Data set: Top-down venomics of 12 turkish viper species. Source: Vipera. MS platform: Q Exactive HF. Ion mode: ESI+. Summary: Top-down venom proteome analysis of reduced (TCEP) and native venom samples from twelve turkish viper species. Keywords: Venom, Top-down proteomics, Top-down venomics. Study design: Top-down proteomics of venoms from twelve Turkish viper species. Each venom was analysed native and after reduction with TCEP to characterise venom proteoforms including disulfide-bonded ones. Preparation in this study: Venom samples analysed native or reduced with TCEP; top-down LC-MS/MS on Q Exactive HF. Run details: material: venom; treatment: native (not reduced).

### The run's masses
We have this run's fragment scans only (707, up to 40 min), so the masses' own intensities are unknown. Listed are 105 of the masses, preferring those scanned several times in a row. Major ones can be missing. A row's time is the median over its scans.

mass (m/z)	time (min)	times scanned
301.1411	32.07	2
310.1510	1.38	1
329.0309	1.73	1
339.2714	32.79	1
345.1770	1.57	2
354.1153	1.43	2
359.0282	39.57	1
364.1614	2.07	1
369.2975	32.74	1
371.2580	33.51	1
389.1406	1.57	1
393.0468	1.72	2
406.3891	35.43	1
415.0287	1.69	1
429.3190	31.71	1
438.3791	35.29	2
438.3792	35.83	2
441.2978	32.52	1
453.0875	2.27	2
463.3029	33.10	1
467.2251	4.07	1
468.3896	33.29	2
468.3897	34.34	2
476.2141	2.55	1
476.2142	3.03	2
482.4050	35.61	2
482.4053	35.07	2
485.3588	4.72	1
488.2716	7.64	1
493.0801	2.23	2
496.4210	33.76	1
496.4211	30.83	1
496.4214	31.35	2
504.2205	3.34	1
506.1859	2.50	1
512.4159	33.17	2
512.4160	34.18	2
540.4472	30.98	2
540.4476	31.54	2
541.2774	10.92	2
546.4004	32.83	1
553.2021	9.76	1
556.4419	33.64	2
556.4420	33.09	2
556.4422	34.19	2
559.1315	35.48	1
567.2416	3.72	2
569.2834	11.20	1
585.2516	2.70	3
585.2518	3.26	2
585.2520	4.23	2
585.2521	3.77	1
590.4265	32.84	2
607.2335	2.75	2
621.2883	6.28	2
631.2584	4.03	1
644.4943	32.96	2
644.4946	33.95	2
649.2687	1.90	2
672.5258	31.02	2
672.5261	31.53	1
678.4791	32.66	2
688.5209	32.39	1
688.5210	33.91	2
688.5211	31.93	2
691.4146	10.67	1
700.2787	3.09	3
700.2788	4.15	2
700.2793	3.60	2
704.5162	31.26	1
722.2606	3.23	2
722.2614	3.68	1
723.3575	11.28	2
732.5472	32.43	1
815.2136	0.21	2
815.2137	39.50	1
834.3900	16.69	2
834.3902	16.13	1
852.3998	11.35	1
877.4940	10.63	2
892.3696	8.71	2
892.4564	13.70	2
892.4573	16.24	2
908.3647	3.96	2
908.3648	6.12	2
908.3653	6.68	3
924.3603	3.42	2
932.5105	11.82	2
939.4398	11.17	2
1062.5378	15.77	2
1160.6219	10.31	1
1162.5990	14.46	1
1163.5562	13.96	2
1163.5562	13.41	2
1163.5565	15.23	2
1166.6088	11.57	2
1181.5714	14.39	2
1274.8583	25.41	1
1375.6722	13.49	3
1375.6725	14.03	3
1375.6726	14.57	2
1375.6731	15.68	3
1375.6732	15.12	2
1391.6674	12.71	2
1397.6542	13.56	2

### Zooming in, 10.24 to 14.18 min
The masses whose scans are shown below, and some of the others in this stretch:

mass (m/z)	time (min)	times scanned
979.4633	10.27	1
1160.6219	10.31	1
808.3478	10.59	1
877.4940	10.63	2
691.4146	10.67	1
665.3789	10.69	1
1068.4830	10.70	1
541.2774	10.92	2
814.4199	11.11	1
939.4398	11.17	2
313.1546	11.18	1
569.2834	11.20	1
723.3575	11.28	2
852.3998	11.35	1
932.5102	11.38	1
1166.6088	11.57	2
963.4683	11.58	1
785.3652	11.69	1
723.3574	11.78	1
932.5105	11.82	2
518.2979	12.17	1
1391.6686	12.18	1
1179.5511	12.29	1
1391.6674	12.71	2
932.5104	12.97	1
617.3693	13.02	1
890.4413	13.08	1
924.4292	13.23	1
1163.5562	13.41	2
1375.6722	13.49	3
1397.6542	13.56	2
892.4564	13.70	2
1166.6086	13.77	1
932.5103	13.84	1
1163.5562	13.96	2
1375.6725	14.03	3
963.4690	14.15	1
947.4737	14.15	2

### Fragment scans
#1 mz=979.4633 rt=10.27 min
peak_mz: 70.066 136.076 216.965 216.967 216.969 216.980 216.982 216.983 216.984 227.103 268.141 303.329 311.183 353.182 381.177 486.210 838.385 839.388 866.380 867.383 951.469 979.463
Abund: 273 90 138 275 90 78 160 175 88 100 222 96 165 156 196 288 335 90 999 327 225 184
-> Small ions: 136.076 C8H10NO+, 70.066 C4H8N+. Often a marker: 70.066 (proline immonium); isomers are possible.

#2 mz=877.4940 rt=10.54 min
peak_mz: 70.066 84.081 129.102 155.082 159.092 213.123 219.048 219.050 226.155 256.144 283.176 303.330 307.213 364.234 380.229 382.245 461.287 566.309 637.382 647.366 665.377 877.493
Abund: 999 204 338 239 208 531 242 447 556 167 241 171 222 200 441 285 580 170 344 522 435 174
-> Small ions: 159.092 C10H11N2+, 129.102 C6H13N2O+, 84.081 C5H10N+, 70.066 C4H8N+. Often a marker: 159.092 (tryptophan immonium), 84.081 (lysine or pipecolate immonium), 70.066 (proline immonium); isomers are possible.

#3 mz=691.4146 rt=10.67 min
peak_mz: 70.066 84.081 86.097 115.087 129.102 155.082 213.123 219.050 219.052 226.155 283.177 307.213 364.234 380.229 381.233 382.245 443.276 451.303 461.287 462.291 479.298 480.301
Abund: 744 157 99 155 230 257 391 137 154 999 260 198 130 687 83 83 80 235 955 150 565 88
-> Ion C33H55N8O8+, likely [M+H]+ of C33H54N8O8; structure open.
Candidates for C33H54N8O8 [M+H]+, with the chance of each: 21% CC(C)C(NC(=O)C(CCCCN)NC(=O)C1CCCN1C(=O)CNC(=O)C1CCCN1)C(=O)N1CCCC1C(=O)N1CCCC1C(=O)O (in silico); 79% none of these
Peaks: 70.066: C4H8N+; 84.081: C5H10N+; 86.097: C5H12N+; 115.087: C5H11N2O+; 129.102: C6H13N2O+; 155.082: C7H11N2O2+; 213.123: C10H17N2O3+; 219.050: C8H11O7+; 219.052: C9H7N4O3+; 226.155: C11H20N3O2+; 443.276: C22H39N2O7+; 479.298: C23H39N6O5+

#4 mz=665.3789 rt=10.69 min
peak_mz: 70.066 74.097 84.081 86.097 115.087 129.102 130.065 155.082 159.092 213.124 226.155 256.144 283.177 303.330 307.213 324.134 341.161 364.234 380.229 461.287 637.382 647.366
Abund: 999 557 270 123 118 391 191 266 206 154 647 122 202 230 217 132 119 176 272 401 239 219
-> Candidate ion formulas, none certain: C36H54N2NaO8+ 0.10. Small ions: 159.092 C10H11N2+, 155.082 C7H11N2O2+, 130.065 C9H8N+, 129.102 C6H13N2O+, 115.087 C5H11N2O+, 86.097 C5H12N+, 84.081 C5H10N+, 74.097 C4H12N+, 70.066 C4H8N+. Often a marker: 159.092 (tryptophan immonium), 130.065 (indole methylene), 84.081 (lysine or pipecolate immonium); isomers are possible.

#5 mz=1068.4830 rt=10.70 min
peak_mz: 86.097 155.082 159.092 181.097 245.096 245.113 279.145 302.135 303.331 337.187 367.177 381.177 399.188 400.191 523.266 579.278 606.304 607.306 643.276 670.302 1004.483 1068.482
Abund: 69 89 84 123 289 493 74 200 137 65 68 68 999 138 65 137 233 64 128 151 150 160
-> Small ions: 159.092 C10H11N2+, 155.082 C7H11N2O2+, 86.097 C5H12N+.

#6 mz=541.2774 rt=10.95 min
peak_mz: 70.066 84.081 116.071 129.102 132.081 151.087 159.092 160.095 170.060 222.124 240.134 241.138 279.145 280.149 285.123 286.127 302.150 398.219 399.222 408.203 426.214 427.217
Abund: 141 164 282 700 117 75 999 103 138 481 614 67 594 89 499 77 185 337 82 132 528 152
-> Ion C27H37N6O6+, likely [M+H]+ of C27H36N6O6; structure open.
Peaks: 70.066: C4H8N+; 84.081: C5H10N+; 116.071: C5H10NO2+; 129.102: C6H13N2O+; 132.081: C9H10N+; 151.087: C8H11N2O+; 159.092: C10H11N2+; 170.060: C11H8NO+; 222.124: C11H16N3O2+; 240.134: C11H18N3O3+; 279.145: C13H19N4O3+; 398.219: C21H28N5O3+ (C6H9NO3 lost); 408.203: C22H26N5O3+ (C5H11NO3 lost)

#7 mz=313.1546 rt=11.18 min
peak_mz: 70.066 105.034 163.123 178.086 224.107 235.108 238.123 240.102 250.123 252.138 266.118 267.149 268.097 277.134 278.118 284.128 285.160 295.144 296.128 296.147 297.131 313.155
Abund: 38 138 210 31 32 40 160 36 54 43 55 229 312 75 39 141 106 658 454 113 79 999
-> Ion C18H21N2O3+, likely [M+H]+ of C18H20N2O3; structure open.

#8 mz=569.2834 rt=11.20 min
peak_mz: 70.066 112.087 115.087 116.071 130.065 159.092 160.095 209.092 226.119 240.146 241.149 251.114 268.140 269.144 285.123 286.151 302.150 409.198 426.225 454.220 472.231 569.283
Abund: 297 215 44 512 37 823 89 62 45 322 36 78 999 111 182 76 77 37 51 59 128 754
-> Ion C27H37N8O6+, likely [M+H]+ of C27H36N8O6; structure open.
Candidates for C27H36N8O6 [M+H]+, with the chance of each: 21% N=C(N)NCCCC(NC(=O)C1CCC(=O)N1)C(=O)NC(Cc1c[nH]c2ccccc12)C(=O)N1CCCC1C(=O)O (in silico); 79% none of these
Peaks: 70.066: C4H8N+; 112.087: C5H10N3+; 115.087: C5H11N2O+; 116.071: C5H10NO2+; 159.092: C10H11N2+; 209.092: C10H13N2O3+; 226.119: C10H16N3O3+; 251.114: C11H15N4O3+; 268.140: C11H18N5O3+; 426.225: C21H28N7O3+ (C6H9NO3 lost); 454.220: C22H28N7O4+ (C5H9NO2 lost); 472.231: C22H30N7O5+ (C5H7NO lost); 569.283: precursor

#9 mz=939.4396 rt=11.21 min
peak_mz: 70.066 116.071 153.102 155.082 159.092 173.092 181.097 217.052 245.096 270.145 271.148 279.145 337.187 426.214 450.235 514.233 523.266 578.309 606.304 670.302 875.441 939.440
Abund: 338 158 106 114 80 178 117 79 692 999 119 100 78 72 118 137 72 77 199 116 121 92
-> Ion C44H63N10O11S+, likely [M+H]+ of C44H62N10O11S; structure open. Class: Carboxylic acids and derivatives.
Peaks: 70.066: C4H8N+; 116.071: C5H10NO2+; 153.102: C8H13N2O+; 155.082: C7H11N2O2+; 159.092: C10H11N2+; 173.092: C7H13N2O3+; 181.097: C9H13N2O2+; 337.187: C15H29O8+; 875.441: C43H59N10O10+ (CH4OS lost); 939.440: precursor

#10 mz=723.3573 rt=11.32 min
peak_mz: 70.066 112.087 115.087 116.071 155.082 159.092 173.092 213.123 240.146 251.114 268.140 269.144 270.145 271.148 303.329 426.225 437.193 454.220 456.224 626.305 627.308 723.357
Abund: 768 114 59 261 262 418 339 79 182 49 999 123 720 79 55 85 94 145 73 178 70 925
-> Ion C34H47N10O8+, likely [M+H]+ of C34H46N10O8; structure open.
Candidates for C34H46N10O8 [M+H]+, with the chance of each: 20% N=C(N)NCCCC(NC(=O)C1CCC(=O)N1)C(=O)NC(Cc1c[nH]c2ccccc12)C(=O)N1CCCC1C(=O)NCC(=O)N1CCCC1C(=O)O (in silico); 80% none of these
Peaks: 70.066: C4H8N+; 112.087: C5H10N3+; 115.087: C5H11N2O+; 116.071: C5H10NO2+; 155.082: C7H11N2O2+; 159.092: C10H11N2+; 173.092: C7H13N2O3+; 213.123: C10H17N2O3+; 426.225: C20H32N3O7+; 626.305: C29H40N9O7+ (C5H7NO lost); 723.357: precursor

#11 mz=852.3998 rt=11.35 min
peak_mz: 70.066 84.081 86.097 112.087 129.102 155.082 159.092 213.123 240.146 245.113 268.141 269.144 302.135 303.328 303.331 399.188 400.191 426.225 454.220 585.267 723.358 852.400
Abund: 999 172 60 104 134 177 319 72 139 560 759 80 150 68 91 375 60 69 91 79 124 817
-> Ion C39H54N11O11+, likely [M+H]+ of C39H53N11O11; structure open.
Peaks: 70.066: C4H8N+; 84.081: C5H10N+; 86.097: C5H12N+; 112.087: C5H10N3+; 129.102: C6H13N2O+; 155.082: C7H11N2O2+; 159.092: C10H11N2+; 213.123: C10H17N2O3+; 245.113: C10H17N2O5+; 852.400: precursor

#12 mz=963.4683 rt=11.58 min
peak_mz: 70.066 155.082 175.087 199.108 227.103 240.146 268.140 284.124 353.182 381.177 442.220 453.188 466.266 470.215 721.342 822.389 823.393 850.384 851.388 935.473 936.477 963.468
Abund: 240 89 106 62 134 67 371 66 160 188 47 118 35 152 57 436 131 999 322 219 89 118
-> Small ions: 155.082 C7H11N2O2+, 70.066 C4H8N+. Often a marker: 70.066 (proline immonium); isomers are possible.

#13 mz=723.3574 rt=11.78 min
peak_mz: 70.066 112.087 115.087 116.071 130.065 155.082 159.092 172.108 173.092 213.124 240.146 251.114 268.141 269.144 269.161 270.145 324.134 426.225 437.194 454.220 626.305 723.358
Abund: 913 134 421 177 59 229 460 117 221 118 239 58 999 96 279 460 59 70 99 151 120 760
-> Ion C34H47N10O8+, likely [M+H]+ of C34H46N10O8; structure open.
Candidates for C34H46N10O8 [M+H]+, with the chance of each: 20% N=C(N)NCCCC(NC(=O)C1CCC(=O)N1)C(=O)NC(Cc1c[nH]c2ccccc12)C(=O)N1CCCC1C(=O)NCC(=O)N1CCCC1C(=O)O (in silico); 80% none of these
Peaks: 70.066: C4H8N+; 112.087: C5H10N3+; 115.087: C5H11N2O+; 116.071: C5H10NO2+; 130.065: C9H8N+; 155.082: C7H11N2O2+; 159.092: C10H11N2+; 172.108: C7H14N3O2+; 173.092: C7H13N2O3+; 213.124: C10H17N2O3+; 270.145: C12H20N3O4+; 626.305: C29H40N9O7+ (C5H7NO lost); 723.358: precursor

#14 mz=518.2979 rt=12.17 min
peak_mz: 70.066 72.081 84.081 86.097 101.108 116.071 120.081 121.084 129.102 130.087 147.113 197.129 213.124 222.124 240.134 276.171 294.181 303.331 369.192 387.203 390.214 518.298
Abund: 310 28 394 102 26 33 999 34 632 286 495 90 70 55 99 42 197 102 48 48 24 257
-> Tentative composition C26H40N5O6+.
Peaks: 70.066: C4H8N+; 84.081: C5H10N+; 86.097: C5H12N+; 120.081: C8H10N+; 129.102: C6H13N2O+; 130.087: C6H12NO2+; 147.113: C6H15N2O2+; 197.129: C10H17N2O2+; 213.124: C10H17N2O3+; 222.124: C11H16N3O2+; 240.134: C11H18N3O3+; 276.171: C15H22N3O2+; 294.181: C15H24N3O3+; 369.192: C20H25N4O3+ (C6H15NO3 lost); 387.203: C20H27N4O4+ (C6H13NO2 lost); 518.298: precursor

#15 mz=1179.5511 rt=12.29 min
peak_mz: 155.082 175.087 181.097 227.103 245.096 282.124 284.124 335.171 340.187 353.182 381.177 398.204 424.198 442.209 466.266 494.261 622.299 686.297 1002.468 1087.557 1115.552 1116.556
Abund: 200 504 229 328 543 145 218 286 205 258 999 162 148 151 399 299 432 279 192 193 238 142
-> Small ions: 155.082 C7H11N2O2+.

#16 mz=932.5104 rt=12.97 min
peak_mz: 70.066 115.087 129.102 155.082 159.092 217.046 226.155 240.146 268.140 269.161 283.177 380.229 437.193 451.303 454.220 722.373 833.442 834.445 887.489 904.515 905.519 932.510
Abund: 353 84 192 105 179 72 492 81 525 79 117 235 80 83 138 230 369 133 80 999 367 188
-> Ion C45H66N13O9+, likely [M+H]+ of C45H65N13O9; structure open.
Peaks: 70.066: C4H8N+; 115.087: C5H11N2O+; 129.102: C6H13N2O+; 155.082: C7H11N2O2+; 159.092: C10H11N2+; 217.046: C7H9N2O6+; 226.155: C11H20N3O2+; 722.373: C29H48N13O9+; 932.510: precursor

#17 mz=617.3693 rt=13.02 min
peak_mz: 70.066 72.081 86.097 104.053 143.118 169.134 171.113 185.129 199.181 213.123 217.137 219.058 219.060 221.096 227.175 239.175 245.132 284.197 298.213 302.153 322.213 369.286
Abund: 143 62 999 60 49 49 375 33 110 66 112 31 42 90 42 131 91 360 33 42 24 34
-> Ion C28H53N6O7S+, likely [M+H]+ of C28H52N6O7S; structure open.
Candidates for C28H52N6O7S [M+H]+, with the chance of each: 19% CCC(C)C(NC(=O)C(C)N)C(=O)NC(C(=O)NCC(=O)NC(CC(C)C)C(=O)NC(CCSC)C(=O)O)C(C)CC; 3% CCC(C)C(NC(=O)C(C)NC(=O)C(N)C(C)C)C(=O)NC(C(=O)NC(CCSC)C(=O)NC(C)C(=O)O)C(C)CC (in silico); 78% none of these
Peaks: 70.066: C4H8N+; 72.081: C4H10N+; 86.097: C5H12N+; 104.053: C4H10NS+; 143.118: C7H15N2O+; 169.134: C9H17N2O+; 171.113: C8H15N2O2+; 199.181: C11H23N2O+; 213.123: C10H17N2O3+; 217.137: C10H21N2OS+; 219.060: C11H11N2OS+; 227.175: C12H23N2O2+; 239.175: C13H23N2O2+; 245.132: C11H21N2O2S+; 284.197: C12H24N6O2+•

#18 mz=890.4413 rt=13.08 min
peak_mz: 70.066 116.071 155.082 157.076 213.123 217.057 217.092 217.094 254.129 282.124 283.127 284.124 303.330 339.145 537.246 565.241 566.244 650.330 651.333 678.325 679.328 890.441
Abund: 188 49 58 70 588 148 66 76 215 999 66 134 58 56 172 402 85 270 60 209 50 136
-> Small ions: 157.076 C10H9N2+, 70.066 C4H8N+. Often a marker: 70.066 (proline immonium); isomers are possible.

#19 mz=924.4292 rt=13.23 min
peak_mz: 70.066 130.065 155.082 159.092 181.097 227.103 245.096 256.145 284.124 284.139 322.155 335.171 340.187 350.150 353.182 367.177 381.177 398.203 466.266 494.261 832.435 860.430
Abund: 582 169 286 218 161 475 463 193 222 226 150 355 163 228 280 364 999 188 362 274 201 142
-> Small ions: 159.092 C10H11N2+, 155.082 C7H11N2O2+, 130.065 C9H8N+, 70.066 C4H8N+. Often a marker: 159.092 (tryptophan immonium), 130.065 (indole methylene), 70.066 (proline immonium); isomers are possible.

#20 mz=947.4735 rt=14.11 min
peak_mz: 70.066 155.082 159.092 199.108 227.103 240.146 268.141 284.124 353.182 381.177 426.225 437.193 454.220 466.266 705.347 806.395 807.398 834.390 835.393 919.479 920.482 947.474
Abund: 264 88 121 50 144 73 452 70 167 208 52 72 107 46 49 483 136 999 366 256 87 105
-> Small ions: 159.092 C10H11N2+, 155.082 C7H11N2O2+, 70.066 C4H8N+. Often a marker: 70.066 (proline immonium); isomers are possible.

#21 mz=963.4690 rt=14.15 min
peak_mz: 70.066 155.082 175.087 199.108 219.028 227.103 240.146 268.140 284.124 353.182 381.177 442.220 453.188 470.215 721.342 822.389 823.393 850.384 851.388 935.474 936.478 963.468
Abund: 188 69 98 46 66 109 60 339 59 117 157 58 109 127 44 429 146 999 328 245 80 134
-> Small ions: 155.082 C7H11N2O2+, 70.066 C4H8N+. Often a marker: 70.066 (proline immonium); isomers are possible.

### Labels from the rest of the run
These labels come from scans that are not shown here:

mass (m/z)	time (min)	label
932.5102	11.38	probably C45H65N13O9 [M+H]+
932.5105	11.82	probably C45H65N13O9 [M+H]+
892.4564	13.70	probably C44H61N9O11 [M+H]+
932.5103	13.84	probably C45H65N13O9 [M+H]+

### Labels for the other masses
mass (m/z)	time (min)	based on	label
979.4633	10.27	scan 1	unknown
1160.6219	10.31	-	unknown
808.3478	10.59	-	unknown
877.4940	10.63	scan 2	unknown
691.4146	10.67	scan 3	probably C33H54N8O8 [M+H]+
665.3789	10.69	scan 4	unknown
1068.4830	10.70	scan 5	unknown
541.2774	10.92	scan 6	probably C27H36N6O6 [M+H]+
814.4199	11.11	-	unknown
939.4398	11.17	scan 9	probably C44H62N10O11S [M+H]+
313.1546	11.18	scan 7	probably C18H20N2O3 [M+H]+
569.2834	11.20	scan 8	probably C27H36N8O6 [M+H]+
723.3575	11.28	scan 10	probably C34H46N10O8 [M+H]+
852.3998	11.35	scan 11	probably C39H53N11O11 [M+H]+
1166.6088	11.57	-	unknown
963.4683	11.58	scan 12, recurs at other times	unknown (perhaps background, or a peak's tail)
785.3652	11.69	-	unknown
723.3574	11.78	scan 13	probably C34H46N10O8 [M+H]+
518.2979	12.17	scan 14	tentatively C26H40N5O6+
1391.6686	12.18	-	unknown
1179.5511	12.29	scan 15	unknown
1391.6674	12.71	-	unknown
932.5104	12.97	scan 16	probably C45H65N13O9 [M+H]+
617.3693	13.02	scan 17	probably C28H52N6O7S [M+H]+
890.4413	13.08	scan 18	unknown
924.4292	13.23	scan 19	unknown
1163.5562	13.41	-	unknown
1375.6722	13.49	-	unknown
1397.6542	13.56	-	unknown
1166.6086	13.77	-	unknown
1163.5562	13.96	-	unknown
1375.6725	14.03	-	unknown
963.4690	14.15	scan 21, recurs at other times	unknown (perhaps background, or a peak's tail)
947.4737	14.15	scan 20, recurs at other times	unknown (perhaps background, or a peak's tail)